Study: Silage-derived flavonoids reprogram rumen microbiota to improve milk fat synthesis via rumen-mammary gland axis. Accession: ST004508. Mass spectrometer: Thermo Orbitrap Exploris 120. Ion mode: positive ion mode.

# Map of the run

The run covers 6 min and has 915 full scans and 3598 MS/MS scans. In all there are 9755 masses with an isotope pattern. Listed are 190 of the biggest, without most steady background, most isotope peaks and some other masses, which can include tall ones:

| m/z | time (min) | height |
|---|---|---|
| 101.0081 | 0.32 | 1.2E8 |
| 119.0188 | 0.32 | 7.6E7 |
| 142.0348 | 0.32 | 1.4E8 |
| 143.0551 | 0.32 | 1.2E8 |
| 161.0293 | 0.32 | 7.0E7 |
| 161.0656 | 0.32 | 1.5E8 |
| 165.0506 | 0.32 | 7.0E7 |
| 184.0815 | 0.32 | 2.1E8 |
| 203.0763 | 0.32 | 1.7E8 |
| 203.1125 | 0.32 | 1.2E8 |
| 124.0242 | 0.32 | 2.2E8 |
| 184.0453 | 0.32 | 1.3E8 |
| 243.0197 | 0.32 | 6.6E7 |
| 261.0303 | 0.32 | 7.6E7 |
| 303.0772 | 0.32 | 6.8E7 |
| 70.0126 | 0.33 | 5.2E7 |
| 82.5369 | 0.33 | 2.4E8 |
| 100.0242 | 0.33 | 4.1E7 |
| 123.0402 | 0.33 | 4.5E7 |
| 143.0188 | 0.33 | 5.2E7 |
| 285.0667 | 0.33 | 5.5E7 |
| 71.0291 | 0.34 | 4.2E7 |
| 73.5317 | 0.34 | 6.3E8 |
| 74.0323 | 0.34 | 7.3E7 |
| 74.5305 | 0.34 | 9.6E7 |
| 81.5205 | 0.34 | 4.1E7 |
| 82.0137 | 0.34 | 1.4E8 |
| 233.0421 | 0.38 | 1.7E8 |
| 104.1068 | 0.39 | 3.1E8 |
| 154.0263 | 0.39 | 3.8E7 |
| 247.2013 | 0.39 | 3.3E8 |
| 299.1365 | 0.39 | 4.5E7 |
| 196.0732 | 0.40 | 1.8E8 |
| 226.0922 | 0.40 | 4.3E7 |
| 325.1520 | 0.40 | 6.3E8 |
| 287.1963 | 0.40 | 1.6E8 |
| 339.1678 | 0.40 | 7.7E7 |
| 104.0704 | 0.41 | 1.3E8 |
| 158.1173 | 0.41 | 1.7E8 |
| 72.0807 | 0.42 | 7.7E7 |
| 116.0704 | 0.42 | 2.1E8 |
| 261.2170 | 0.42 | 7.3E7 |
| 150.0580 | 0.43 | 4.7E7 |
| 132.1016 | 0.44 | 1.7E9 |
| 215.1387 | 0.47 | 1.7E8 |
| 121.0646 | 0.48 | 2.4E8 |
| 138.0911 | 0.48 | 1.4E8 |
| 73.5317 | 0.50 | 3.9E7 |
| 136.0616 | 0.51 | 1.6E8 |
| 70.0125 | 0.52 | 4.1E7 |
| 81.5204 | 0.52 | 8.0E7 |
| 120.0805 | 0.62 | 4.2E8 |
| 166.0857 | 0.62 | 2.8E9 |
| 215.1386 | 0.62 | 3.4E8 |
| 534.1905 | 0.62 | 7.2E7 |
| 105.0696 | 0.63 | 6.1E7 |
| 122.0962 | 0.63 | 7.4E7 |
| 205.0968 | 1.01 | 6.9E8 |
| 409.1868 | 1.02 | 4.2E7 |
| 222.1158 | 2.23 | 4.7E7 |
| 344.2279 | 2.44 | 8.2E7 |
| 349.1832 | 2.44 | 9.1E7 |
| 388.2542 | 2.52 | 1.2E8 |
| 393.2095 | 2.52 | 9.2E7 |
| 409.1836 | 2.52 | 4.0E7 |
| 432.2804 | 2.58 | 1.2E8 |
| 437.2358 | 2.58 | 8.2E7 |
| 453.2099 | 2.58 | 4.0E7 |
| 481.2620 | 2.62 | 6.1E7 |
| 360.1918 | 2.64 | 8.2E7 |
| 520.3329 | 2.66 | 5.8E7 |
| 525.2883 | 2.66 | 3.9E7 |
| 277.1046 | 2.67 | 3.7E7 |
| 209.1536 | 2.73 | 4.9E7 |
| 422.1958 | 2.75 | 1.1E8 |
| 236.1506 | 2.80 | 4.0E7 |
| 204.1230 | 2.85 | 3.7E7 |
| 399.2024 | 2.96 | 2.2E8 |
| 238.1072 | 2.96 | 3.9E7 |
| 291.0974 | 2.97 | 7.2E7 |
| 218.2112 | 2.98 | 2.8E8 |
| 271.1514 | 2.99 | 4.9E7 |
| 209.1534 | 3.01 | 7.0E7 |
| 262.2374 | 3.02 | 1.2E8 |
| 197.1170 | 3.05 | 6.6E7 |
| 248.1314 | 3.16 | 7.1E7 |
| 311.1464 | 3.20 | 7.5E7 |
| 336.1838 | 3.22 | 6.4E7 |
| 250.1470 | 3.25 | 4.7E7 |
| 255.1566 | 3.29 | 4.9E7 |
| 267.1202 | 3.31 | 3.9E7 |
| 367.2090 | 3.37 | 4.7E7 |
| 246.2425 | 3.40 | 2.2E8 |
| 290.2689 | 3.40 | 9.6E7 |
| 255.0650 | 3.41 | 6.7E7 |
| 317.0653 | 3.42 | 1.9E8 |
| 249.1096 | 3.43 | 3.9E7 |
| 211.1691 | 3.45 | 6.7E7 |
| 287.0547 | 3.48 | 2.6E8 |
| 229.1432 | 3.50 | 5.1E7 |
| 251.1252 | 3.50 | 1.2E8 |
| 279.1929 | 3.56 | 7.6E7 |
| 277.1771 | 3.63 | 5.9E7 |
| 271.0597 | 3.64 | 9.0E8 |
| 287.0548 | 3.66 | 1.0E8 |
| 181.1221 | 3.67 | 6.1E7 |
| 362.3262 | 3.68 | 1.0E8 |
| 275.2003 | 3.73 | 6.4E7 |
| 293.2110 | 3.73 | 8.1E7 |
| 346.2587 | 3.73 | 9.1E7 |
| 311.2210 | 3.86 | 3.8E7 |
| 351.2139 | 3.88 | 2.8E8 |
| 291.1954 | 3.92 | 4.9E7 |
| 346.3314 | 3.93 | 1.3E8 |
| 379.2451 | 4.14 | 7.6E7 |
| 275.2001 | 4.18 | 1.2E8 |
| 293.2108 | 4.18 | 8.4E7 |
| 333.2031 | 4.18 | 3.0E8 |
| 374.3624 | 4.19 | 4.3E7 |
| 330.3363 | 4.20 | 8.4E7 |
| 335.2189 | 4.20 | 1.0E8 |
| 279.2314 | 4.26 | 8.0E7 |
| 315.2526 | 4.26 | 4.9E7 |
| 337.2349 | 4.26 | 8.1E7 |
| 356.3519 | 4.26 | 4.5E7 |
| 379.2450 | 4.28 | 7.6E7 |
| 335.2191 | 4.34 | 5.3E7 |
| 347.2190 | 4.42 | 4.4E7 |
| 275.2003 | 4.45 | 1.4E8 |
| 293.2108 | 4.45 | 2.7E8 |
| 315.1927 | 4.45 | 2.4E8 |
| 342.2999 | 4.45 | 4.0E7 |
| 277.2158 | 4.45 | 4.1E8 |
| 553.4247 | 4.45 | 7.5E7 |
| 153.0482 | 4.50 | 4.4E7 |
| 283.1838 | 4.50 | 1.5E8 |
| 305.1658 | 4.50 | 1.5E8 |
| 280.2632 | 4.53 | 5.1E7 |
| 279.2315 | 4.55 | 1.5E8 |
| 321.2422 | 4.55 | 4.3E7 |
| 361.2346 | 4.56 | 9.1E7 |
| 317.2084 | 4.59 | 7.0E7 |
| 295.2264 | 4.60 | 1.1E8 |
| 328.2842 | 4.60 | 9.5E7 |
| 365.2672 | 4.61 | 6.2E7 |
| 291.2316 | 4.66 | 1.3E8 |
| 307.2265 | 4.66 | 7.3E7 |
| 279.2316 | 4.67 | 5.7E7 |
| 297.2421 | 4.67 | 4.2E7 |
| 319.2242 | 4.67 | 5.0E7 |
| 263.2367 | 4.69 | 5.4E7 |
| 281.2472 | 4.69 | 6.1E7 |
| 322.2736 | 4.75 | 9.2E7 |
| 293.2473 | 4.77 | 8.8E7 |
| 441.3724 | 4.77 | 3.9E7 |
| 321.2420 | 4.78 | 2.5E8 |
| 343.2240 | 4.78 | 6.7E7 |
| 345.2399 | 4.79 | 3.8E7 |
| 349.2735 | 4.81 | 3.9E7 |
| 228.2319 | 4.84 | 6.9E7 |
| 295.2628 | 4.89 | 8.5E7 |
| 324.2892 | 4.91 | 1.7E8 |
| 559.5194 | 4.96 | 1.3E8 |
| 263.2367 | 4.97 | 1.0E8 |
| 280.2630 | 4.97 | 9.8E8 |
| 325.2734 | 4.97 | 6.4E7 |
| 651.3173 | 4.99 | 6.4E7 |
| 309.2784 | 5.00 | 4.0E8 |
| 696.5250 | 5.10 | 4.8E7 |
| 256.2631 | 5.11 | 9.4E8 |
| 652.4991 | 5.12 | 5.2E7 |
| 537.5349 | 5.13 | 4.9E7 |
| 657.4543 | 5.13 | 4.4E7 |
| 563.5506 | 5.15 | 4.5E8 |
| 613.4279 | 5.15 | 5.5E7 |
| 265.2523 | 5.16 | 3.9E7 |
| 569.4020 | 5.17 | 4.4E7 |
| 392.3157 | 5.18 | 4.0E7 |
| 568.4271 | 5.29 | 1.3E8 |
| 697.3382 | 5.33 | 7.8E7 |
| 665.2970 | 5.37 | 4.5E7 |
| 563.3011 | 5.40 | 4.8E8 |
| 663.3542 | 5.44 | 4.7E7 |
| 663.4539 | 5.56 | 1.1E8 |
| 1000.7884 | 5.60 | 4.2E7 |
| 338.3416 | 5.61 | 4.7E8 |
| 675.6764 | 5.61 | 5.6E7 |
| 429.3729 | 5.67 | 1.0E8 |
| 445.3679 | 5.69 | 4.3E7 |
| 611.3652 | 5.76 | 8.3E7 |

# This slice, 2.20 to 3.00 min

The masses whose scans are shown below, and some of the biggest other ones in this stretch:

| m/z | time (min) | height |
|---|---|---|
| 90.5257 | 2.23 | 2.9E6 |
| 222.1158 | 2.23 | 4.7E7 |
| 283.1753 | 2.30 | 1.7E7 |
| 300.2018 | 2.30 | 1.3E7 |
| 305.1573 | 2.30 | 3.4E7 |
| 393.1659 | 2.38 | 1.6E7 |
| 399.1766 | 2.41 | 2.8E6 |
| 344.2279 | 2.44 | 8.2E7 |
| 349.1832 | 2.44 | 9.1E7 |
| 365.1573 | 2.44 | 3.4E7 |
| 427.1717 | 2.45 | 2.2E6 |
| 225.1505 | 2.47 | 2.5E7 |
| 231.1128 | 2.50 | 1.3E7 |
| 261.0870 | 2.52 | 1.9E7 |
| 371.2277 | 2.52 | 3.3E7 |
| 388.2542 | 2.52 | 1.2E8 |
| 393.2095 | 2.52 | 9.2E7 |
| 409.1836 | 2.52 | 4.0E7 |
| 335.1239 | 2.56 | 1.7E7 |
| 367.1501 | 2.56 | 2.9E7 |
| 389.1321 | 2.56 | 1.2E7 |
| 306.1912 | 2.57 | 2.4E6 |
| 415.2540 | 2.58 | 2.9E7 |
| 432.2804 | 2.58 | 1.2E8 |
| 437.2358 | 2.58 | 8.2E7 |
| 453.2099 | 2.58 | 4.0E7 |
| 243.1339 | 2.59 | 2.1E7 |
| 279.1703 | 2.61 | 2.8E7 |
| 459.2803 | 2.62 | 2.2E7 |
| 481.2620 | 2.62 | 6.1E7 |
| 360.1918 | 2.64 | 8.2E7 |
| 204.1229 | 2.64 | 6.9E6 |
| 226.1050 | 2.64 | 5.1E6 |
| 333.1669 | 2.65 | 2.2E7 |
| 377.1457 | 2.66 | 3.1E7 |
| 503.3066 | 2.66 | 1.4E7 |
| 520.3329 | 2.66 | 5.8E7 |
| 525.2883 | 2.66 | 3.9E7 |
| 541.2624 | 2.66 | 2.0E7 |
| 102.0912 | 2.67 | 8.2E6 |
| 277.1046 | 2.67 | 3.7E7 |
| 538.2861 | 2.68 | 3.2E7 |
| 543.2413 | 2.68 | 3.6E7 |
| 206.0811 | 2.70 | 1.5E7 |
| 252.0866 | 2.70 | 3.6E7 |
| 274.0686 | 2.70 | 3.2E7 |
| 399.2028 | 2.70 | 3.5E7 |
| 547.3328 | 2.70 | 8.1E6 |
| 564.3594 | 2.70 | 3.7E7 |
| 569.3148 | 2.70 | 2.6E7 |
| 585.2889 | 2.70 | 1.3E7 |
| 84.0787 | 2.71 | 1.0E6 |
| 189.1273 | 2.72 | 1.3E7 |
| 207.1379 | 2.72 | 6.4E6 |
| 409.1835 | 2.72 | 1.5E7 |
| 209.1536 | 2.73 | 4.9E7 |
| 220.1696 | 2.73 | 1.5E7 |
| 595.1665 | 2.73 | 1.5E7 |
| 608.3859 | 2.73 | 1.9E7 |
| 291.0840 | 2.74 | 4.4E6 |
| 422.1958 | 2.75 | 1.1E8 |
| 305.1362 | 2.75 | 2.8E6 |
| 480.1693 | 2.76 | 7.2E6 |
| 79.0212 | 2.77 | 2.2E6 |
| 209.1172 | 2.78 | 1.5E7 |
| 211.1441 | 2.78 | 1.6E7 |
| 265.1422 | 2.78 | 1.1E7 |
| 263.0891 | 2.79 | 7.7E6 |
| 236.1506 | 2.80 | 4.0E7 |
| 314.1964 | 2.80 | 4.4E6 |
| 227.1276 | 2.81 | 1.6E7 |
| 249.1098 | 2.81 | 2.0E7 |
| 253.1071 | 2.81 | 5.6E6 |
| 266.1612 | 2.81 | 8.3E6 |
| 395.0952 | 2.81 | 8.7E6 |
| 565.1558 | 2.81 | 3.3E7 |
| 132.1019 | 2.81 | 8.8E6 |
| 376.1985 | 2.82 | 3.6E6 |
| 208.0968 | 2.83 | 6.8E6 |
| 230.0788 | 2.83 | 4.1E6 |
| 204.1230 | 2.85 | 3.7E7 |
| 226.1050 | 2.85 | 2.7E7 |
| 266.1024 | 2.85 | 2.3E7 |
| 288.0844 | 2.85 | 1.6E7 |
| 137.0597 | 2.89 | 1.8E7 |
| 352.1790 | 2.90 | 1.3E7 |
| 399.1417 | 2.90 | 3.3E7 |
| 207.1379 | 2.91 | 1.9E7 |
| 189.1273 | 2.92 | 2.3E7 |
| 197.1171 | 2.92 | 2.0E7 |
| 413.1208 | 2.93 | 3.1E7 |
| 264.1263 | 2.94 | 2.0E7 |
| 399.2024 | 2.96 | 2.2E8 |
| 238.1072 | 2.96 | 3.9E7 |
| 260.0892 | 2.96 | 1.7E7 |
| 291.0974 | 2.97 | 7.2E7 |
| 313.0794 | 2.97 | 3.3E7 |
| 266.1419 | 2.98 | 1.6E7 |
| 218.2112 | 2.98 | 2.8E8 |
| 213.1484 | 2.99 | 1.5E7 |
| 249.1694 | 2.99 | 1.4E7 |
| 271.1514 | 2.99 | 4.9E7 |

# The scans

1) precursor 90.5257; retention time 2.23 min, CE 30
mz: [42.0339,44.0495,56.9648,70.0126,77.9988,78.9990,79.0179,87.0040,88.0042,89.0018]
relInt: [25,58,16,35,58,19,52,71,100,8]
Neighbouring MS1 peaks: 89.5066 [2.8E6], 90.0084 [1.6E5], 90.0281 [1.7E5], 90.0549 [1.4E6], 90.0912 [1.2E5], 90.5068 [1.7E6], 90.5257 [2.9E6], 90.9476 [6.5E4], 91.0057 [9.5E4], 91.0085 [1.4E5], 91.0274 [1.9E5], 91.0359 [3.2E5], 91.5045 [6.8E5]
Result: No confident formula. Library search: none. The spectrum may be mixed.

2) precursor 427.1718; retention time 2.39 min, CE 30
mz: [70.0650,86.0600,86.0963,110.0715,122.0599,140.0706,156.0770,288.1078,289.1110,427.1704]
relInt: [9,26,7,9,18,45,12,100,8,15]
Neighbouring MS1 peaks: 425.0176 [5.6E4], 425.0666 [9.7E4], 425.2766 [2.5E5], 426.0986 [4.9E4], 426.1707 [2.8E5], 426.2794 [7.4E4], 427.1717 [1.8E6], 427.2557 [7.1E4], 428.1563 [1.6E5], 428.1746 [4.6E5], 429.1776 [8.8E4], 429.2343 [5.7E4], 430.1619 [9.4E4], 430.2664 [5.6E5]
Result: Small ions: 156.0770 C6H10N3O2+, 140.0706 C7H10NO2+, 122.0599 C7H8NO+, 110.0715 C5H8N3+, 86.0963 C5H12N+, 86.0600 C4H8NO+, 70.0650 C4H8N+. No confident formula. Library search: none.

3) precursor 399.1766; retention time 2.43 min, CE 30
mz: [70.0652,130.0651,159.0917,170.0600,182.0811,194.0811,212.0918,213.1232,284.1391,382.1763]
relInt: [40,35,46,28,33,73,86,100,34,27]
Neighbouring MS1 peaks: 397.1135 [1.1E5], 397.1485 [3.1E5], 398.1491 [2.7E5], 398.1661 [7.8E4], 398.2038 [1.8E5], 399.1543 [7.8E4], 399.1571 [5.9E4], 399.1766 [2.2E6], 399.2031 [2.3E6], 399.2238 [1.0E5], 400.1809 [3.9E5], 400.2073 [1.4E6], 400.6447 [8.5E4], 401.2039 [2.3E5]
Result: Small ions: 159.0917 C10H11N2+, 130.0651 C9H8N+, 70.0652 C4H8N+. Possible markers: 159.0917 (tryptophan immonium), 130.0651 (indole methylene), 70.0652 (proline immonium). Ranked ion formulas (unconfirmed): C18H27N2O8+, score 0.44; C19H23N6O4+, score 0.12. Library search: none. The spectrum may be mixed.

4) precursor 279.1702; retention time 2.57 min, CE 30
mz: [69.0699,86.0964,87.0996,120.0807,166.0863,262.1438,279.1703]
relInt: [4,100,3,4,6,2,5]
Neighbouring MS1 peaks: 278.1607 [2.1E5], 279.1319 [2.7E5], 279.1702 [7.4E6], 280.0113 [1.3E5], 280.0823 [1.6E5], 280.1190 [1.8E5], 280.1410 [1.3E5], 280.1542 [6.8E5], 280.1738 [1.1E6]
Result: Level 2: H-Leu-Phe-OH | C15H22N2O3 | [M+H]+ | CC(C)CC(N)C(=O)NC(Cc1ccccc1)C(=O)O Regioisomers cannot be ruled out by MS2. Class: Carboxylic acids and derivatives.
Annotated peaks:
279.1703 C15H23N2O3+ (precursor)
166.0863 C9H12NO2+
120.0807 C8H10N+
86.0964 C5H12N+
69.0699 C5H9+

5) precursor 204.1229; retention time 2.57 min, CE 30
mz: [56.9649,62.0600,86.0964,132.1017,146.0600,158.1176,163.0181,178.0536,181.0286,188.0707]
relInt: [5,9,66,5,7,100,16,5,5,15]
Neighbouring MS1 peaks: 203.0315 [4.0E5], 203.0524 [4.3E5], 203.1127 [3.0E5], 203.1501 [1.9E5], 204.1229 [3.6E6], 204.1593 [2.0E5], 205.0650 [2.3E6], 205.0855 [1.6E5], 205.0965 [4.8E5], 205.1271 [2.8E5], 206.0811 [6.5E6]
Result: The ion is C9H18NO4+. Class: Carboxylic acids and derivatives.
Annotated peaks:
158.1176 C8H16NO2+ (CH2O2 lost)
132.1017 C6H14NO2+ (C3H4O2 lost)
86.0964 C5H12N+
62.0600 C2H8NO+

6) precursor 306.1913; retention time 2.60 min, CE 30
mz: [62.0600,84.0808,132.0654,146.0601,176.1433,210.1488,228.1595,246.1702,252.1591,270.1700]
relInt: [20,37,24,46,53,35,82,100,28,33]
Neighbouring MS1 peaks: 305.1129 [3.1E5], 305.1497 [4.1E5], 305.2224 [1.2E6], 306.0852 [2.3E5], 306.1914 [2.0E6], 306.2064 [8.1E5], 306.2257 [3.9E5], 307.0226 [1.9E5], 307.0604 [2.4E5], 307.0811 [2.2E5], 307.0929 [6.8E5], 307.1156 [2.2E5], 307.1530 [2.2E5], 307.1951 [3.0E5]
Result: Neutral losses: 2 H2O to 270.1700, 3 H2O to 252.1591, C2H4O2 to 246.1702. Ranked ion formulas (unconfirmed): C14H28NO6+, score 0.90. If right, neutral C14H27NO6, [M+H]+. If C14H28NO6+: assigned ions: 270.1700 C14H24NO4+, 252.1591 C14H22NO3+, 246.1702 C12H24NO4+, 228.1595 C12H22NO3+, 210.1488 C12H20NO2+, 176.1433 C12H18N+, 146.0601 C9H8NO+, 132.0654 C5H10NO3+, 84.0808 C5H10N+, 62.0600 C2H8NO+. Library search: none.

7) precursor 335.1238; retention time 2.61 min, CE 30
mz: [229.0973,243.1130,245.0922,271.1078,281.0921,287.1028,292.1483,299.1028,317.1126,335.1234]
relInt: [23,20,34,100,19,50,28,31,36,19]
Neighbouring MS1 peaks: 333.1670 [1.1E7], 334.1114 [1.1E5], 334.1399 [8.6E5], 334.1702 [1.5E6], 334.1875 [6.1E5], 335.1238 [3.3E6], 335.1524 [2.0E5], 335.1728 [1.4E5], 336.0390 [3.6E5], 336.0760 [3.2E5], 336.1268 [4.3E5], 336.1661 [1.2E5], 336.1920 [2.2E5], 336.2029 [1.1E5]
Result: Tentative composition C16H19N2O6+.
Annotated peaks:
335.1234 C16H19N2O6+ (precursor)
317.1126 C16H17N2O5+ (H2O lost)
299.1028 C16H15N2O4+ (2 H2O lost)
287.1028 C15H15N2O4+ (CH4O2 lost)
281.0921 C16H13N2O3+ (3 H2O lost)
271.1078 C15H15N2O3+ (CH2O2 + H2O lost)
245.0922 C13H13N2O3+ (C3H6O3 lost)
243.1130 C14H15N2O2+ (C2H4O4 lost)
229.0973 C13H13N2O2+

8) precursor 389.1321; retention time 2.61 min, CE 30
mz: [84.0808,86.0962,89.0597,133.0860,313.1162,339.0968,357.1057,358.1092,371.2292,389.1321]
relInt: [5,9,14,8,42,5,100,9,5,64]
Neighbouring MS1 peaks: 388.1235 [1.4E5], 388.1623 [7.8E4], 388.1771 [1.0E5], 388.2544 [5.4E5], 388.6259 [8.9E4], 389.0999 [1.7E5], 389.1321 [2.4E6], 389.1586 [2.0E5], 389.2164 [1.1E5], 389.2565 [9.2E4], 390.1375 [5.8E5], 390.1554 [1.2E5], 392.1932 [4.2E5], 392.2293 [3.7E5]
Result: C17H22N2NaO7+; most likely C17H22N2O7 as [M+Na]+. No structure assigned. This ion alone may not settle the call.
Annotated peaks:
389.1321 C17H22N2NaO7+ (precursor)
357.1057 C16H18N2NaO6+ (CH4O lost)
313.1162 C15H18N2NaO4+ (C2H4O3 lost)
133.0860 C6H13O3+
89.0597 C4H9O2+
86.0962 C5H12N+
84.0808 C5H10N+

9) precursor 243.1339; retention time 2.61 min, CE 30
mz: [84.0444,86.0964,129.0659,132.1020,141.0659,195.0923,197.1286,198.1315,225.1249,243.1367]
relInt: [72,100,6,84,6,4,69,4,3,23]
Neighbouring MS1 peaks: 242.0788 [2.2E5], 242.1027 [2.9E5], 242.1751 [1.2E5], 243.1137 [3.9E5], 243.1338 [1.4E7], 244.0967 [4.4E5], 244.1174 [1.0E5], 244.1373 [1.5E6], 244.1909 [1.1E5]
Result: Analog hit: Pyroglutamylvaline | CC(C)C(NC(=O)C1CCC(=O)N1)C(=O)O | [M+H]+ | delta +14.0157 | +CH2. (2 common, 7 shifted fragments) Formula C11H18N2O4, [M+H]+. Most simply one more CH2 (methylated form or homolog), position undetermined. Treat the relationship as a lead only.
Annotated peaks:
243.1367 C11H19N2O4+ (precursor)
197.1286 C10H17N2O2+ (CH2O2 lost)
132.1020 C6H14NO2+
129.0659 C5H9N2O2+
86.0964 C5H12N+
84.0444 C4H6NO+

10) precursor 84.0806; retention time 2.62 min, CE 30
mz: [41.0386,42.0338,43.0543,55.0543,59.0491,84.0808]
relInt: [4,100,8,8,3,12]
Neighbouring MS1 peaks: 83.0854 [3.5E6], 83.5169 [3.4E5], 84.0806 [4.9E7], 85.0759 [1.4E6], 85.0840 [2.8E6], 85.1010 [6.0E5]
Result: The ion is C5H10N+. Class: Organonitrogen compounds. Possibly formed in the source.
Annotated peaks:
84.0808 C5H10N+ (precursor)
55.0543 C4H7+ (CH3N lost)
43.0543 C3H7+ (C2H3N lost)
42.0338 C2H4N+ (C3H6 lost)
41.0386 C3H5+ (C2H5N lost)

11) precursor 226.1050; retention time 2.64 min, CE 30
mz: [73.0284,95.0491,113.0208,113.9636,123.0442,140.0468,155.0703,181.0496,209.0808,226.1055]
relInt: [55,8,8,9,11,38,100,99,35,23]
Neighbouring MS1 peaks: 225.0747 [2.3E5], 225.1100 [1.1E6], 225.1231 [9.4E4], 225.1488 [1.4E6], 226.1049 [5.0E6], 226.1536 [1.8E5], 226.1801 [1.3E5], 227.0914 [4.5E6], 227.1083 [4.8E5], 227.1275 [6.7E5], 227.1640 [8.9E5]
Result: C9H17NNaO4+; most likely C9H17NO4 as [M+Na]+. No structure assigned. Class: Carboxylic acids and derivatives. This ion alone may not settle the call.
Annotated peaks:
226.1055 C9H17NNaO4+ (precursor)
155.0703 C8H11O3+
123.0442 C7H7O2+
113.0208 C3H6NaO3+
95.0491 C6H7O+
73.0284 C3H5O2+

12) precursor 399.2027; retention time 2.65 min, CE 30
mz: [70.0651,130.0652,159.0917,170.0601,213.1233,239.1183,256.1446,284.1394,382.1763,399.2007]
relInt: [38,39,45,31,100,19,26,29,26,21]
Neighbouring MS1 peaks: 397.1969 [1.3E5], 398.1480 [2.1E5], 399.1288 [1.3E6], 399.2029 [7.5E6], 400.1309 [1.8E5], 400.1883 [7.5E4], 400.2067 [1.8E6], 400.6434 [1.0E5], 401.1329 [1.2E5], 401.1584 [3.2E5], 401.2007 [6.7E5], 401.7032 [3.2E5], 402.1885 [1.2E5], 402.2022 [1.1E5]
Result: The ion is C21H27N4O4+. Class: Polypeptides.
Annotated peaks:
399.2007 C21H27N4O4+ (precursor)
382.1763 C21H24N3O4+ (NH3 lost)
284.1394 C16H18N3O2+
256.1446 C15H18N3O+
239.1183 C15H15N2O+
213.1233 C10H17N2O3+
170.0601 C11H8NO+
159.0917 C10H11N2+
130.0652 C9H8N+
70.0651 C4H8N+

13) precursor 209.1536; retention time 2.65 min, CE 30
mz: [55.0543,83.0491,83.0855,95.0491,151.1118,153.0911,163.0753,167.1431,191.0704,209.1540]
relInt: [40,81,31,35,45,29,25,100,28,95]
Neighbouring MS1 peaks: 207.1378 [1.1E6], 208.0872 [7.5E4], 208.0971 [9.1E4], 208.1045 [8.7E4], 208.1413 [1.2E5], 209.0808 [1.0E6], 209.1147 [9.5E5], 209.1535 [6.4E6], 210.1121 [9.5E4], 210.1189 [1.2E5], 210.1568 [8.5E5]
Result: The ion is C13H21O2+.
Annotated peaks:
209.1540 C13H21O2+ (precursor)
167.1431 C11H19O+ (C2H2O lost)
153.0911 C9H13O2+ (C4H8 lost)
151.1118 C10H15O+ (C3H6O lost)
95.0491 C6H7O+
83.0855 C6H11+
83.0491 C5H7O+
55.0543 C4H7+

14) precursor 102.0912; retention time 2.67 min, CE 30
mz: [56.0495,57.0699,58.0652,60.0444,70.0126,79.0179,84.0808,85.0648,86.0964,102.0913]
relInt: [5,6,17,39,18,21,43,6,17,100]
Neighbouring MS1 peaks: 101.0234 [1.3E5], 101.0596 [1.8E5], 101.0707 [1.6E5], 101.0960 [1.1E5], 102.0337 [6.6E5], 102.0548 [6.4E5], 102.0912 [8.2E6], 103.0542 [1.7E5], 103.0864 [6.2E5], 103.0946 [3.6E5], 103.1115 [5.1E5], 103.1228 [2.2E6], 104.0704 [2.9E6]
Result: The ion is C5H12NO+.
Annotated peaks:
102.0913 C5H12NO+ (precursor)
85.0648 C5H9O+ (NH3 lost)
84.0808 C5H10N+ (H2O lost)
60.0444 C2H6NO+ (C3H6 lost)
58.0652 C3H8N+ (C2H4O lost)
57.0699 C4H9+ (CH3NO lost)
56.0495 C3H6N+ (C2H6O lost)

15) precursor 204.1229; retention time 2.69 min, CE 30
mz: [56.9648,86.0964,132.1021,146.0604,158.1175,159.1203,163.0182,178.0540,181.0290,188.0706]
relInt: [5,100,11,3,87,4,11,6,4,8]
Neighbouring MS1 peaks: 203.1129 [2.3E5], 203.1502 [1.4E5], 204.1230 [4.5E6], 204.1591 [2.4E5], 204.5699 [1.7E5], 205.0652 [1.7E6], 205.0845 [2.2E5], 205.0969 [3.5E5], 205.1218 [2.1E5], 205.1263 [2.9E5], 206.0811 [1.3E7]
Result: Comes out with scan 11, and the two masses fit one molecule, C9H17NO4, as [M+Na]+ there and [M+H]+ here. That would make the ion C9H18NO4+.
Annotated peaks:
158.1175 C8H16NO2+ (CH2O2 lost)
132.1021 C6H14NO2+ (C3H4O2 lost)
86.0964 C5H12N+

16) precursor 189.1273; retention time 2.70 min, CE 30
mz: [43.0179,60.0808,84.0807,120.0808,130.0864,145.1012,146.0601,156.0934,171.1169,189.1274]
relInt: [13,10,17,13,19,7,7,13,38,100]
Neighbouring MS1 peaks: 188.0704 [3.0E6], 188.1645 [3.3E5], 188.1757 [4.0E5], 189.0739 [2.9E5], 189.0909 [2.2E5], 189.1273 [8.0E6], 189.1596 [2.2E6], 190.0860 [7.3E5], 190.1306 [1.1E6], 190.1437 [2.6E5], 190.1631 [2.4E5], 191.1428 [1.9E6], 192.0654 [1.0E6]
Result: Neutral losses: H2O to 171.1169. Small ions: 171.1169 C13H15+, 145.1012 C11H13+, 120.0808 C8H10N+, 43.0179 C2H3O+. Possible markers: 120.0808 (phenylalanine immonium). No confident formula. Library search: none.

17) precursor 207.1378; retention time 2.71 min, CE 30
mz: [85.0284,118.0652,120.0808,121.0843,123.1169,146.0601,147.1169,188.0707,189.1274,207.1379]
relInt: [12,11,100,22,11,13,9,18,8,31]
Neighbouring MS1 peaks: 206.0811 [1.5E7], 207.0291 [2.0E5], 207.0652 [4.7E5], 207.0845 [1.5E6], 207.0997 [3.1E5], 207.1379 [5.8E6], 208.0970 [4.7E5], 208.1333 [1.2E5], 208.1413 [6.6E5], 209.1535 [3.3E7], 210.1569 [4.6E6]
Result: Small ions: 147.1169 C11H15+, 123.1169 C9H15+, 85.0284 C4H5O2+. No confident formula. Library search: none.

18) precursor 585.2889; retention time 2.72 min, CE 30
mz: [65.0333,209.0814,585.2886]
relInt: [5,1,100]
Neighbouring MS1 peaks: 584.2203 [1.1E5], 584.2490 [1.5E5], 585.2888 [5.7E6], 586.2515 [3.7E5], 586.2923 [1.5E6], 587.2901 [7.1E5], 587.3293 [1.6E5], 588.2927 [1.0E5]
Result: The ion is C24H50KO13+. This ion alone may not settle the call.

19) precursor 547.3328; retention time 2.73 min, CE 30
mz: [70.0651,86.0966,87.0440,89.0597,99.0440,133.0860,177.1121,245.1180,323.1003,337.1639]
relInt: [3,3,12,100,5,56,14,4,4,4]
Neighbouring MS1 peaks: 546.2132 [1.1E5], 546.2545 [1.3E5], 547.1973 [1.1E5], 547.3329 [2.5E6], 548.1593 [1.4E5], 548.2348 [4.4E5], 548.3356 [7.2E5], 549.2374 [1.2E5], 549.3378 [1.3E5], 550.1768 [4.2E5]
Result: Appears at about the same time as scan 18, and the two masses fit one molecule, C24H50O13, as [M+K]+ there and [M+H]+ here. [M+H]+ of C24H50O13, probably dodecaethylene glycol, OCCOCCOCCOCCOCCOCCOCCOCCOCCOCCOCCOCCO. Class: Organooxygen compounds.
Chance of each structure for C24H50O13 [M+H]+:
dodecaethylene glycol, OCCOCCOCCOCCOCCOCCOCCOCCOCCOCCOCCOCCO: 82%
something else: 18%
Annotated peaks:
177.1121 C8H17O4+ (*CCOCCOCCOCCO)
133.0860 C6H13O3+ (*CCOCCOCCO)
99.0440 C5H7O2+
89.0597 C4H9O2+ (*CCOCCO)
87.0440 C4H7O2+

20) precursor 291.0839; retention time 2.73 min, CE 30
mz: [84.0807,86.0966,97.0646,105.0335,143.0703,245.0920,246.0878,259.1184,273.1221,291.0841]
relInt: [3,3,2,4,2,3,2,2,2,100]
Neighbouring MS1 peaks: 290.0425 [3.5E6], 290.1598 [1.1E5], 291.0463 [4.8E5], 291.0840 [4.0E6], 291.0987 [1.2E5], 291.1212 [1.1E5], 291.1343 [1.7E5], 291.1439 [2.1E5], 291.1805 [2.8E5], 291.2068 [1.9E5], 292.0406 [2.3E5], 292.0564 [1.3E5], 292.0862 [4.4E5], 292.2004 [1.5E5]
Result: Small ions: 143.0703 C7H11O3+, 97.0646 C6H9O+, 86.0966 C5H12N+, 84.0807 C5H10N+. Possible markers: 84.0807 (lysine or pipecolate immonium). No confident formula. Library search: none.

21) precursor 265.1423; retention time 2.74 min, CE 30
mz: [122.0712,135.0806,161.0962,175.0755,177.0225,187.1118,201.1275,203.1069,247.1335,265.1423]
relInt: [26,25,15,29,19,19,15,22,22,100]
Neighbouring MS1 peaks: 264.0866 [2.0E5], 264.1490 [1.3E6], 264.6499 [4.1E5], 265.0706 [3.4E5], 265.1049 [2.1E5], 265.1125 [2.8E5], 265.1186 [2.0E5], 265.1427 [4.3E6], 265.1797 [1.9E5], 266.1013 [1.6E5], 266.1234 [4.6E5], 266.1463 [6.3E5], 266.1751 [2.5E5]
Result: Neutral losses: CH2O2 + H2O to 201.1275. Small ions: 135.0806 C9H11O+, 122.0712 C6H8N3+. No confident formula. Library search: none.

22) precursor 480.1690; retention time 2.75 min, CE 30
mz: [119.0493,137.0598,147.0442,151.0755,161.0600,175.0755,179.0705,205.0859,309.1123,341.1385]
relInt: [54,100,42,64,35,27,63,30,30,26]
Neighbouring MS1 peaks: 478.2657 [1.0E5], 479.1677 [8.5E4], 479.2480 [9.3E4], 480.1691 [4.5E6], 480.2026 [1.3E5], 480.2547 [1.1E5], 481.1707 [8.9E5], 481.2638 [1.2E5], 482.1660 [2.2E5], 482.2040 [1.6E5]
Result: Tentative composition C23H30NO8S+.
Annotated peaks:
341.1385 C20H21O5+
309.1123 C19H17O4+
205.0859 C12H13O3+
179.0705 C10H11O3+
175.0755 C11H11O2+
161.0600 C10H9O2+
151.0755 C9H11O2+
147.0442 C9H7O2+
137.0598 C8H9O2+
119.0493 C8H7O+

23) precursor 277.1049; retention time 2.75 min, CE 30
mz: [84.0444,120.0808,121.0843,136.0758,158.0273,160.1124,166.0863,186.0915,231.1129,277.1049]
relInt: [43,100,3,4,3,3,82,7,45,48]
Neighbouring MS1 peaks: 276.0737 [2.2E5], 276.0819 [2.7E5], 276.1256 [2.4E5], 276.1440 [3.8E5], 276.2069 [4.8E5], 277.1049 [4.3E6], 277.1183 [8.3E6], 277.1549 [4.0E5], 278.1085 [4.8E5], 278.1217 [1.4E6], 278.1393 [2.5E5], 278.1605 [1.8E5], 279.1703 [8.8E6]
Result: Small ions: 120.0808 C8H10N+, 84.0444 C4H6NO+. Possible markers: 120.0808 (phenylalanine immonium), 84.0444 (glutamate or glutamine fragment). No confident formula. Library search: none. The spectrum may be mixed.

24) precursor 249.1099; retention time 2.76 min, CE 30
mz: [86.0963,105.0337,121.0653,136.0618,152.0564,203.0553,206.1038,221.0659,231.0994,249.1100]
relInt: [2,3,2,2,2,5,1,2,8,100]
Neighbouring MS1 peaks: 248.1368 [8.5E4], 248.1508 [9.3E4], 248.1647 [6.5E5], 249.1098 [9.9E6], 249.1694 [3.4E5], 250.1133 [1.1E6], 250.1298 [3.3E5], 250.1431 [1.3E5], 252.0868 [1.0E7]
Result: Neutral losses: H2O to 231.0994, HNCO to 206.1038. Small ions: 136.0618 C5H6N5+, 121.0653 C8H9O+, 86.0963 C5H12N+. Possible markers: 136.0618 (protonated adenine), 86.0963 (leucine or isoleucine immonium). No confident formula. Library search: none.

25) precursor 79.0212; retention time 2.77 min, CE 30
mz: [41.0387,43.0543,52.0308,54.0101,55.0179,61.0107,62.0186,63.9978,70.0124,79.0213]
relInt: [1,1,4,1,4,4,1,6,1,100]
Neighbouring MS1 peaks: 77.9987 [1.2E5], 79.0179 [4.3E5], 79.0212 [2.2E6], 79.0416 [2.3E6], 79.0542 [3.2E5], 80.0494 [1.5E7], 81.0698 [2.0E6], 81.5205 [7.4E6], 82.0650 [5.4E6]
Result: [M+H]+ of C2H6OS, probably Dimethyl sulfoxide, C[S+](C)[O-]. Class: Sulfoxides. The spectrum may be mixed.
Chance of each structure for C2H6OS [M+H]+:
Dimethyl sulfoxide, C[S+](C)[O-]: 84%
2-Mercaptoethanol, OCCS: 9%
something else: 7%
Annotated peaks:
79.0213 C2H7OS+ (precursor)
61.0107 C2H5S+ (H2O lost)

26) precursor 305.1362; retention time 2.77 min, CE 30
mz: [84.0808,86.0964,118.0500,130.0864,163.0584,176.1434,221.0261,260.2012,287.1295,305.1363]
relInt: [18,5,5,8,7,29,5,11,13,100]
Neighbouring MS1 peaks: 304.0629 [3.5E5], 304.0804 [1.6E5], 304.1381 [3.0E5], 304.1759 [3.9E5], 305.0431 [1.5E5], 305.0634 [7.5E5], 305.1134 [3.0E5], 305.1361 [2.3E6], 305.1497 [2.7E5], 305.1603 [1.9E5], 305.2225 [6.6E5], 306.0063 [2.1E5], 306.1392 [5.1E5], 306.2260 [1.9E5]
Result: Small ions: 130.0864 C6H12NO2+, 118.0500 C4H8NO3+, 86.0964 C5H12N+, 84.0808 C5H10N+. Possible markers: 86.0964 (leucine or isoleucine immonium), 84.0808 (lysine or pipecolate immonium). No confident formula. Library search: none. The spectrum may be mixed.

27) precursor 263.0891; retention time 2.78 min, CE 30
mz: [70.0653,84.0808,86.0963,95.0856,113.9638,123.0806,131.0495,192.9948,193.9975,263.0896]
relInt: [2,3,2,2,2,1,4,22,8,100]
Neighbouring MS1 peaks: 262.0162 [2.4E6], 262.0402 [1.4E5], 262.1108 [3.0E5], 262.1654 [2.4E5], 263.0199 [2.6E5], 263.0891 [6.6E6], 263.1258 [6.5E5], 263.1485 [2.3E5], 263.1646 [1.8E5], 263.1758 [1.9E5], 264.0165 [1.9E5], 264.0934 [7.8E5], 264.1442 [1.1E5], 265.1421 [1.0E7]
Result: Small ions: 123.0806 C8H11O+, 95.0856 C7H11+, 86.0963 C5H12N+, 84.0808 C5H10N+, 70.0653 C4H8N+. No confident formula. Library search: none.

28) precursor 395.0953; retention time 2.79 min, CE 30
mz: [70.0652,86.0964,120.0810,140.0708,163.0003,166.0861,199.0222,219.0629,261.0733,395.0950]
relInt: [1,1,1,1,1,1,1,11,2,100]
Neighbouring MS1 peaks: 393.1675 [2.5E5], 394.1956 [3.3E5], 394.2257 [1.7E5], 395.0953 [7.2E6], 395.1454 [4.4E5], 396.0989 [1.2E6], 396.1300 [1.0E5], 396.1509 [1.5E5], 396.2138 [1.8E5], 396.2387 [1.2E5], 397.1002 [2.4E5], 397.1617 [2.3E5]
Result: Neutral losses: C6H8O6 to 219.0629. Small ions: 140.0708 C7H10NO2+, 120.0810 C8H10N+, 86.0964 C5H12N+, 70.0652 C4H8N+. Ranked ion formulas (unconfirmed): C17H16N4NaO6+, score 0.09. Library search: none.

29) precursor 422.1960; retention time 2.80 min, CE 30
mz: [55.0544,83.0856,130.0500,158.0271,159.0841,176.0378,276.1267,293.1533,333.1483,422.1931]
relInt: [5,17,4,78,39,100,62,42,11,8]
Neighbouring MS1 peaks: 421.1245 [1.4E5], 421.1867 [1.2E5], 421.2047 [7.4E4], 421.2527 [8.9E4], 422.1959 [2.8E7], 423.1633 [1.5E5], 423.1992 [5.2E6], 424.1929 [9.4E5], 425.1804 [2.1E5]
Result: C17H32N3O7S+; most likely C17H31N3O7S as [M+H]+. No structure assigned.
Annotated peaks:
422.1931 C17H32N3O7S+ (precursor)
333.1483 C14H25N2O5S+ (C3H7NO2 lost)
293.1533 C12H25N2O4S+
276.1267 C12H22NO4S+
176.0378 C6H10NO3S+
159.0841 C8H15OS+
158.0271 C6H8NO2S+
83.0856 C6H11+
55.0544 C4H7+

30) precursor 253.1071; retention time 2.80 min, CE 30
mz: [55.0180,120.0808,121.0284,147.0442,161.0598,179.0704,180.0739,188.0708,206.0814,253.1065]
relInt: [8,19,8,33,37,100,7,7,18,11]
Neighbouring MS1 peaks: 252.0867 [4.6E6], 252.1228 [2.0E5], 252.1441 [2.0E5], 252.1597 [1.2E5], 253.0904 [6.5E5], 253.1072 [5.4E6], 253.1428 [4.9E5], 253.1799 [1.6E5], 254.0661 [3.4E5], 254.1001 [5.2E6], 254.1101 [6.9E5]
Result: Ranked ion formulas (unconfirmed): C13H17O5+, score 0.88. If right, neutral C13H16O5, [M+H]+. If C13H17O5+: assigned ions: 179.0704 C10H11O3+, 161.0598 C10H9O2+, 147.0442 C9H7O2+, 121.0284 C7H5O2+, 55.0180 C3H3O+. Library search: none.

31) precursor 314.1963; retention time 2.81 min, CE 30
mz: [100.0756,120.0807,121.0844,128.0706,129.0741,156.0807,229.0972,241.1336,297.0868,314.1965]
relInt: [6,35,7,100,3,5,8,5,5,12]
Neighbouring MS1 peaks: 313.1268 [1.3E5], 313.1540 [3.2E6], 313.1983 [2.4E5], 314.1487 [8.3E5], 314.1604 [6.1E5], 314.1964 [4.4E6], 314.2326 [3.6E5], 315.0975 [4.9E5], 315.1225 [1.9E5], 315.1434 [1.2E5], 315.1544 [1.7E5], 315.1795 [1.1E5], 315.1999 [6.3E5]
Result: Ranked ion formulas (unconfirmed): C16H28NO5+, score 0.85. If right, neutral C16H27NO5, [M+H]+. If C16H28NO5+: peaks explained: 156.0807 C11H10N+, 128.0706 C6H10NO2+, 120.0807 C8H10N+, 100.0756 C5H10NO+. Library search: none.

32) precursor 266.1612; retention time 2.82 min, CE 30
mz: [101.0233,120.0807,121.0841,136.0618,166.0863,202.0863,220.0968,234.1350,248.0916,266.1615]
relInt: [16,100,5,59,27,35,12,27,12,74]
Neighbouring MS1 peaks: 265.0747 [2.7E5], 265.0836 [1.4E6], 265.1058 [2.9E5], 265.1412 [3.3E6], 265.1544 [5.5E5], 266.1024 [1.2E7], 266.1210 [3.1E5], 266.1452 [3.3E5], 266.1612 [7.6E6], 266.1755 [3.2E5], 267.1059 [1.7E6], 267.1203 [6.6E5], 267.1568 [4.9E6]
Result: Small ions: 136.0618 C5H6N5+, 120.0807 C8H10N+. Possible markers: 136.0618 (protonated adenine), 120.0807 (phenylalanine immonium). Ranked ion formulas (unconfirmed): C12H20N5O2+, score 0.14. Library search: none. The spectrum may be mixed.

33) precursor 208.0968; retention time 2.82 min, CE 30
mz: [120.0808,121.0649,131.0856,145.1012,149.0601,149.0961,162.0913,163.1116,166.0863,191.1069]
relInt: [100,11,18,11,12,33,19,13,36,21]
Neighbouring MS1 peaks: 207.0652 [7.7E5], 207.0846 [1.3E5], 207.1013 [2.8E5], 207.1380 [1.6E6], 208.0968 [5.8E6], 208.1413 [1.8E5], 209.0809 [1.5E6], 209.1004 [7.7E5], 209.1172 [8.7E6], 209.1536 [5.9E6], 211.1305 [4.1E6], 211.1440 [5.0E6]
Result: Tentatively N-acetylphenylalanine, CC(=O)NC(Cc1ccccc1)C(=O)O (C11H13NO3, [M+H]+). Class: Carboxylic acids and derivatives.
Chance of each structure for C11H13NO3 [M+H]+:
N-acetylphenylalanine, CC(=O)NC(Cc1ccccc1)C(=O)O: 60%
something else: 40%
Annotated peaks:
166.0863 C9H12NO2+ (C2H2O lost)
162.0913 C10H12NO+ (CH2O2 lost)
149.0961 C10H13O+ (CHNO2 lost)
149.0601 C9H9O2+ (C2H5NO lost)
131.0856 C10H11+ (CH3NO3 lost)
121.0649 C8H9O+ (C3H5NO2 lost)
120.0808 C8H10N+ (C3H4O3 lost)

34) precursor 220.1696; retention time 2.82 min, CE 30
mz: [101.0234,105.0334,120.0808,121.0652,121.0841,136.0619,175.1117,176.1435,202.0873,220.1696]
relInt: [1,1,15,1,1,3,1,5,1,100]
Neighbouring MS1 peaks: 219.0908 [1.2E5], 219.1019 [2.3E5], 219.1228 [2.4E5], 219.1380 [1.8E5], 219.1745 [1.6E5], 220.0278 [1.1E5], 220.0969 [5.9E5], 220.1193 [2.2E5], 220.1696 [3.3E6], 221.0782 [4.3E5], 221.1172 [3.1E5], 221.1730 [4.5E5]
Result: The ion is C14H22NO+.
Annotated peaks:
220.1696 C14H22NO+ (precursor)
176.1435 C12H18N+ (C2H4O lost)
175.1117 C12H15O+ (C2H7N lost)
121.0652 C8H9O+ (C6H13N lost)
120.0808 C8H10N+
105.0334 C7H5O+

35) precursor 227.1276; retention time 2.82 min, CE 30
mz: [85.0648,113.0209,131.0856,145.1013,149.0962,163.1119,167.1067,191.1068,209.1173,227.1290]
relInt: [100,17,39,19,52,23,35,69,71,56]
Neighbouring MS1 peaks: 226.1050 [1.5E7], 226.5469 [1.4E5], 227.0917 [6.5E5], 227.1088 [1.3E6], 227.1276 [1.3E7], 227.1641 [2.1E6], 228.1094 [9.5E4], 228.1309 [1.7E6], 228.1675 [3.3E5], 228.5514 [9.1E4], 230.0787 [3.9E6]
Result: C12H18O4, [M+H]+: 12-hydroxyjasmonic acid or an isomer (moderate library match). O=C(O)CC1CCC(=O)C1CC=CCCO. Compound class: Fatty Acyls.
Annotated peaks:
227.1290 C12H19O4+ (precursor)
209.1173 C12H17O3+ (H2O lost)
191.1068 C12H15O2+ (2 H2O lost)
167.1067 C10H15O2+ (C2H4O2 lost)
163.1119 C11H15O+ (CH2O2 + H2O lost)
149.0962 C10H13O+ (C2H6O3 lost)
145.1013 C11H13+
131.0856 C10H11+
85.0648 C5H9O+

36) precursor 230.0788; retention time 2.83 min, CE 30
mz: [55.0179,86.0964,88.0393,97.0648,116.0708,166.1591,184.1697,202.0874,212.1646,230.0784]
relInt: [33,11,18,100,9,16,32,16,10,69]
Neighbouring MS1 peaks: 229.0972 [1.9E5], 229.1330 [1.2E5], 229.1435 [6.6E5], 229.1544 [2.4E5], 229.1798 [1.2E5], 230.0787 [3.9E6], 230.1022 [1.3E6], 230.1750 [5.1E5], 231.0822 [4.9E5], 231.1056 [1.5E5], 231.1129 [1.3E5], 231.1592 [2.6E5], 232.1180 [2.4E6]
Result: Comes out with scan 33, and the two masses fit one molecule, C11H13NO3, as [M+H]+ there and [M+Na]+ here. Tentatively N-acetylphenylalanine, CC(=O)NC(Cc1ccccc1)C(=O)O (C11H13NO3, [M+Na]+). Class: Carboxylic acids and derivatives. This ion alone may not settle the call.
Annotated peaks:
230.0784 C11H13NNaO3+ (precursor)
116.0708 C5H10NO2+
97.0648 C6H9O+
88.0393 C3H6NO2+
55.0179 C3H3O+

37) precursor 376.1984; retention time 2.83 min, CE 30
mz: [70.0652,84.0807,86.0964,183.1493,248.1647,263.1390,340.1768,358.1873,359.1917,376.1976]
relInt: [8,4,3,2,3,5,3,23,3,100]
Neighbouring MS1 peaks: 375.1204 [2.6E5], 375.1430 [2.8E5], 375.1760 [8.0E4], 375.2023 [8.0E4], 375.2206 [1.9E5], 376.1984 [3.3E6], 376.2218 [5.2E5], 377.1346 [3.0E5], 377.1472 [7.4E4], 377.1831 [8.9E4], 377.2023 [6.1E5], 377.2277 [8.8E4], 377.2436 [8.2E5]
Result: Neutral losses: H2O to 358.1873, 2 H2O to 340.1768. Small ions: 86.0964 C5H12N+, 84.0807 C5H10N+, 70.0652 C4H8N+. Possible markers: 84.0807 (lysine or pipecolate immonium), 70.0652 (proline immonium). No confident formula. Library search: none.

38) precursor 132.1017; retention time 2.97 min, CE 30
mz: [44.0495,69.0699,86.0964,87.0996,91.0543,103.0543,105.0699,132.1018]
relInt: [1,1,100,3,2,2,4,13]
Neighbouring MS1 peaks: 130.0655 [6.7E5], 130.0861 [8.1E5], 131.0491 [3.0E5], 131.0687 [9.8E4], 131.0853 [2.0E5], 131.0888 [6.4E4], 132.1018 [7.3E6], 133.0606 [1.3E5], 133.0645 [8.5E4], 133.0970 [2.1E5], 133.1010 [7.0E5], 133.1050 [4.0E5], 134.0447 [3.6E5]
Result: C6H14NO2+; most likely C6H13NO2 as [M+H]+. No structure assigned. Class: Carboxylic acids and derivatives.
Chance of each structure for C6H13NO2 [M+H]+:
2-(propylamino)propanoic acid, CCCNC(C)C(=O)O: 7%
Leucine, CC(C)CC(N)C(=O)O: 7%
something else: 86%
Annotated peaks:
132.1018 C6H14NO2+ (precursor)
86.0964 C5H12N+ (CH2O2 lost)

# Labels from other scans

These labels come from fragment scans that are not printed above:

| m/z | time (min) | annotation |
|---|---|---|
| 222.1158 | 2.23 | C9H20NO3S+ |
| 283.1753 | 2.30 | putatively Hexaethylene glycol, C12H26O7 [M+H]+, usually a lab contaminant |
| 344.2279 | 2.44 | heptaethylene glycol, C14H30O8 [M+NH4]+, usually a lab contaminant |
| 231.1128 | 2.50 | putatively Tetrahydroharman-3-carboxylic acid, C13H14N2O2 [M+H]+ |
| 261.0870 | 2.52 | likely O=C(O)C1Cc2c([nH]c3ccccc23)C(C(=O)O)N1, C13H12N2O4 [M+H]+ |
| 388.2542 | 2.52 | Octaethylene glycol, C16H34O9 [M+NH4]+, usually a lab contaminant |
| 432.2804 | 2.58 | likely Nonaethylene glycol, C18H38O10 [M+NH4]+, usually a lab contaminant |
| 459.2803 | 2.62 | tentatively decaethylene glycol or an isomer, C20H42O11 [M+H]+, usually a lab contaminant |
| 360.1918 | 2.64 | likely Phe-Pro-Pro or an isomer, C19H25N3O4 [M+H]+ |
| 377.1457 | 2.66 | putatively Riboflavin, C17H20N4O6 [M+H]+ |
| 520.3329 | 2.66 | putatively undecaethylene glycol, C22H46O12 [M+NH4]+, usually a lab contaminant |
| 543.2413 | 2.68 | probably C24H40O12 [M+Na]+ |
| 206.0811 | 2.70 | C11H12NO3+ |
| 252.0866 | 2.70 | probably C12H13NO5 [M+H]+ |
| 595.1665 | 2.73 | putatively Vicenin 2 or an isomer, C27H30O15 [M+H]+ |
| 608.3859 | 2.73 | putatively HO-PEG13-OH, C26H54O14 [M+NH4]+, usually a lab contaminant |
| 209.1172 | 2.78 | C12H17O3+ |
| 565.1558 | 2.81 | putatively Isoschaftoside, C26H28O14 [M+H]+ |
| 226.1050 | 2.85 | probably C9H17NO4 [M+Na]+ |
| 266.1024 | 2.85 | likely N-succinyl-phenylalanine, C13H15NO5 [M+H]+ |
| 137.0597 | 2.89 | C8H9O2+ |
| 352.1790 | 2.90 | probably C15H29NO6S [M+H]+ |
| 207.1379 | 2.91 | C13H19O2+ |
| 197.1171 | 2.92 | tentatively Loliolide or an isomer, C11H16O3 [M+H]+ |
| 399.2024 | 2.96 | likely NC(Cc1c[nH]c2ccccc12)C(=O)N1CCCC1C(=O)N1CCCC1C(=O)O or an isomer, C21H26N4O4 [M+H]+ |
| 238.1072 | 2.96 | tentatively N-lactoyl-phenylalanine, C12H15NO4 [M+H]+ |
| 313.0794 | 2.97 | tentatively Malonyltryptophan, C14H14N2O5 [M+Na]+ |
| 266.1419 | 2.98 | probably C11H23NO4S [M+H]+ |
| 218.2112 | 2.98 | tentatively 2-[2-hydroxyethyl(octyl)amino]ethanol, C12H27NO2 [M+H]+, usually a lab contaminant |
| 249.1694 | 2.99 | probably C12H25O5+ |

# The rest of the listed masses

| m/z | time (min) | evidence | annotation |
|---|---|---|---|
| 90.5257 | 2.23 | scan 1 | unknown |
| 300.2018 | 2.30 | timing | probably [M+NH4]+ of the molecule that gives 283.1753 (putatively Hexaethylene glycol), usually a lab contaminant |
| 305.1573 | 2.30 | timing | probably [M+Na]+ of the molecule that gives 283.1753 (putatively Hexaethylene glycol), usually a lab contaminant |
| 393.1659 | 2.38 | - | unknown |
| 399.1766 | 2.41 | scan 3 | unknown |
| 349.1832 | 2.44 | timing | probably [M+Na]+ of the molecule that gives 344.2279 (heptaethylene glycol), usually a lab contaminant |
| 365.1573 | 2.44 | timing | probably [M+K]+ of the molecule that gives 344.2279 (heptaethylene glycol), usually a lab contaminant |
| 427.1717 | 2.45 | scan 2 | unknown |
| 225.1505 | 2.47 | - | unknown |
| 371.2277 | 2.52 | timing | probably [M+H]+ of the molecule that gives 388.2542 (Octaethylene glycol), usually a lab contaminant |
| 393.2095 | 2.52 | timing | probably [M+Na]+ of the molecule that gives 388.2542 (Octaethylene glycol), usually a lab contaminant |
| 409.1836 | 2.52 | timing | probably [M+K]+ of the molecule that gives 388.2542 (Octaethylene glycol), usually a lab contaminant |
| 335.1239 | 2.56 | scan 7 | tentatively C16H19N2O6+ |
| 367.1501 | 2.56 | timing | probably [M+H]+ of the molecule that gives 389.1321 (C17H22N2O7) |
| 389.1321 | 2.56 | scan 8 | probably C17H22N2O7 [M+Na]+ |
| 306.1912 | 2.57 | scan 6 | unknown |
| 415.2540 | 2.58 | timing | probably [M+H]+ of the molecule that gives 432.2804 (likely Nonaethylene glycol), usually a lab contaminant |
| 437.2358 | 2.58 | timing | probably [M+Na]+ of the molecule that gives 432.2804 (likely Nonaethylene glycol), usually a lab contaminant |
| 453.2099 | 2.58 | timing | probably [M+K]+ of the molecule that gives 432.2804 (likely Nonaethylene glycol), usually a lab contaminant |
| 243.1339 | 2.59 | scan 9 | probably C11H18N2O4 [M+H]+ |
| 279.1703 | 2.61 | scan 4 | putatively H-Leu-Phe-OH or an isomer, C15H22N2O3 [M+H]+ |
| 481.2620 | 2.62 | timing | probably [M+Na]+ of the molecule that gives 459.2803 (tentatively decaethylene glycol or an isomer), usually a lab contaminant |
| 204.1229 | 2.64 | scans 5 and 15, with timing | probably [M+H]+ of the molecule that gives 226.1050 (C9H17NO4) |
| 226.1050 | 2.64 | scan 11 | probably C9H17NO4 [M+Na]+ |
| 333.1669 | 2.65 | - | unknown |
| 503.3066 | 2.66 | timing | probably [M+H]+ of the molecule that gives 520.3329 (putatively undecaethylene glycol), usually a lab contaminant |
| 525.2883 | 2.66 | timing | probably [M+Na]+ of the molecule that gives 520.3329 (putatively undecaethylene glycol), usually a lab contaminant |
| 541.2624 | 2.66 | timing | probably [M+K]+ of the molecule that gives 520.3329 (putatively undecaethylene glycol), usually a lab contaminant |
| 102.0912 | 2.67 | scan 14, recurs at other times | C5H12NO+ (perhaps background, or a peak's tail) |
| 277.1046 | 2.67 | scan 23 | unknown |
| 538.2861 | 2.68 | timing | probably [M+NH4]+ of the molecule that gives 543.2413 (C24H40O12) |
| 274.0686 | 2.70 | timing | probably [M+Na]+ of the molecule that gives 252.0866 (C12H13NO5) |
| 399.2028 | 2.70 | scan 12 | C21H27N4O4+ |
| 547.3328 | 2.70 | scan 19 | likely dodecaethylene glycol, C24H50O13 [M+H]+, usually a lab contaminant |
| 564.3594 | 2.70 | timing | probably [M+NH4]+ of the molecule that gives 547.3328 (likely dodecaethylene glycol), usually a lab contaminant |
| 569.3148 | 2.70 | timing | probably [M+Na]+ of the molecule that gives 547.3328 (likely dodecaethylene glycol), usually a lab contaminant |
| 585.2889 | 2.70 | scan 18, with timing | probably [M+K]+ of the molecule that gives 547.3328 (likely dodecaethylene glycol), usually a lab contaminant |
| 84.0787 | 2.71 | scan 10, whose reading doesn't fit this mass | unknown |
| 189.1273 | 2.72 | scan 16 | unknown |
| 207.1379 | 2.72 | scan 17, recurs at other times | unknown (perhaps background, or a peak's tail) |
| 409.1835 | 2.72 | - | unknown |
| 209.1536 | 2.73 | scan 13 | C13H21O2+ |
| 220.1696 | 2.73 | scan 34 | C14H22NO+ |
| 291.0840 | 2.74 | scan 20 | unknown |
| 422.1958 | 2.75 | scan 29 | probably C17H31N3O7S [M+H]+ |
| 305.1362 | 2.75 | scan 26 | unknown |
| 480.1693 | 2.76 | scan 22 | tentatively C23H30NO8S+ |
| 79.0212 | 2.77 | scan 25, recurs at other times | likely Dimethyl sulfoxide, C2H6OS [M+H]+ (the spectrum may be mixed), usually a lab contaminant (perhaps background, or a peak's tail) |
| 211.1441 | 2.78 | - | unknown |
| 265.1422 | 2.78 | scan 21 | unknown |
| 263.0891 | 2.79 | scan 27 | unknown |
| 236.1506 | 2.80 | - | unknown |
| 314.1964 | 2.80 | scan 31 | unknown |
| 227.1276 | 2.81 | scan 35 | tentatively 12-hydroxyjasmonic acid or an isomer, C12H18O4 [M+H]+ |
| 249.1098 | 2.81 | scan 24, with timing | probably [M+Na]+ of the molecule that gives 227.1276 (tentatively 12-hydroxyjasmonic acid or an isomer) |
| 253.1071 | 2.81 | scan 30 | unknown |
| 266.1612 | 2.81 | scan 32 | unknown |
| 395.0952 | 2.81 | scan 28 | unknown |
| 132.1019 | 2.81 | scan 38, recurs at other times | probably C6H13NO2 [M+H]+ (perhaps background, or a peak's tail) |
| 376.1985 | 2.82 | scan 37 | unknown |
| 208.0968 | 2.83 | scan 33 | tentatively N-acetylphenylalanine, C11H13NO3 [M+H]+ |
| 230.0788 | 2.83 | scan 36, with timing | probably [M+Na]+ of the molecule that gives 208.0968 (tentatively N-acetylphenylalanine) |
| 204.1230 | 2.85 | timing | probably [M+H]+ of the molecule that gives 226.1050 (C9H17NO4) |
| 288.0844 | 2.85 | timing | probably [M+Na]+ of the molecule that gives 266.1024 (likely N-succinyl-phenylalanine) |
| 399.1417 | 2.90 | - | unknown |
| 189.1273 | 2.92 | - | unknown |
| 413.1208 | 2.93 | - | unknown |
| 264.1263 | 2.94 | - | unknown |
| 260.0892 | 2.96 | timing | probably [M+Na]+ of the molecule that gives 238.1072 (tentatively N-lactoyl-phenylalanine) |
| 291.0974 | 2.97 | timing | probably [M+H]+ of the molecule that gives 313.0794 (tentatively Malonyltryptophan) |
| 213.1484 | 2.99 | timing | probably [M+H-2H2O]+ of the molecule that gives 249.1694 (C12H24O5) |
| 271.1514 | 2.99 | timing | probably [M+Na]+ of the molecule that gives 249.1694 (C12H24O5) |

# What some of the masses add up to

- At 2.30 min, 3 masses probably come from one molecule, putatively Hexaethylene glycol (C12H26O7), usually a lab contaminant: 283.1753 [M+H]+, 305.1573 [M+Na]+ and 300.2018 [M+NH4]+.
- At 2.44 min, 3 masses probably come from one molecule, heptaethylene glycol (C14H30O8), usually a lab contaminant: 344.2279 [M+NH4]+, 349.1832 [M+Na]+ and 365.1573 [M+K]+.
- At 2.52 min, 4 masses probably come from one molecule, Octaethylene glycol (C16H34O9), usually a lab contaminant: 388.2542 [M+NH4]+, 371.2277 [M+H]+, 393.2095 [M+Na]+ and 409.1836 [M+K]+.
- At 2.56 min, 2 masses probably come from one molecule, C17H22N2O7: 389.1321 [M+Na]+ and 367.1501 [M+H]+.
- At 2.58 min, 4 masses probably come from one molecule, likely Nonaethylene glycol (C18H38O10), usually a lab contaminant: 432.2804 [M+NH4]+, 415.2540 [M+H]+, 437.2358 [M+Na]+ and 453.2099 [M+K]+.
- At 2.62 min, 2 masses probably come from one molecule, tentatively decaethylene glycol or an isomer (C20H42O11), usually a lab contaminant: 459.2803 [M+H]+ and 481.2620 [M+Na]+.
- At 2.64 min, 2 masses probably come from one molecule, C9H17NO4: 226.1050 [M+Na]+ and 204.1229 [M+H]+.
- At 2.66 min, 4 masses probably come from one molecule, putatively undecaethylene glycol (C22H46O12), usually a lab contaminant: 520.3329 [M+NH4]+, 503.3066 [M+H]+, 525.2883 [M+Na]+ and 541.2624 [M+K]+.
- At 2.68 min, 2 masses probably come from one molecule, C24H40O12: 543.2413 [M+Na]+ and 538.2861 [M+NH4]+.
- At 2.70 min, 4 masses probably come from one molecule, likely dodecaethylene glycol (C24H50O13), usually a lab contaminant: 547.3328 [M+H]+, 569.3148 [M+Na]+, 564.3594 [M+NH4]+ and 585.2889 [M+K]+.
- At 2.70 min, 2 masses probably come from one molecule, C12H13NO5: 252.0866 [M+H]+ and 274.0686 [M+Na]+.
- At 2.81 min, 2 masses probably come from one molecule, tentatively 12-hydroxyjasmonic acid or an isomer (C12H18O4): 227.1276 [M+H]+ and 249.1098 [M+Na]+.
- At 2.83 min, 2 masses probably come from one molecule, tentatively N-acetylphenylalanine (C11H13NO3): 208.0968 [M+H]+ and 230.0788 [M+Na]+.
- At 2.85 min, 2 masses probably come from one molecule, likely N-succinyl-phenylalanine (C13H15NO5): 266.1024 [M+H]+ and 288.0844 [M+Na]+.
- At 2.85 min, 2 masses probably come from one molecule, C9H17NO4: 226.1050 [M+Na]+ and 204.1230 [M+H]+.
- At 2.96 min, 2 masses probably come from one molecule, tentatively N-lactoyl-phenylalanine (C12H15NO4): 238.1072 [M+H]+ and 260.0892 [M+Na]+.
- At 2.97 min, 2 masses probably come from one molecule, tentatively Malonyltryptophan (C14H14N2O5): 313.0794 [M+Na]+ and 291.0974 [M+H]+.
- At 2.99 min, 3 masses probably come from one molecule, C12H24O5: 249.1694 [M+H]+, 271.1514 [M+Na]+ and 213.1484 [M+H-2H2O]+.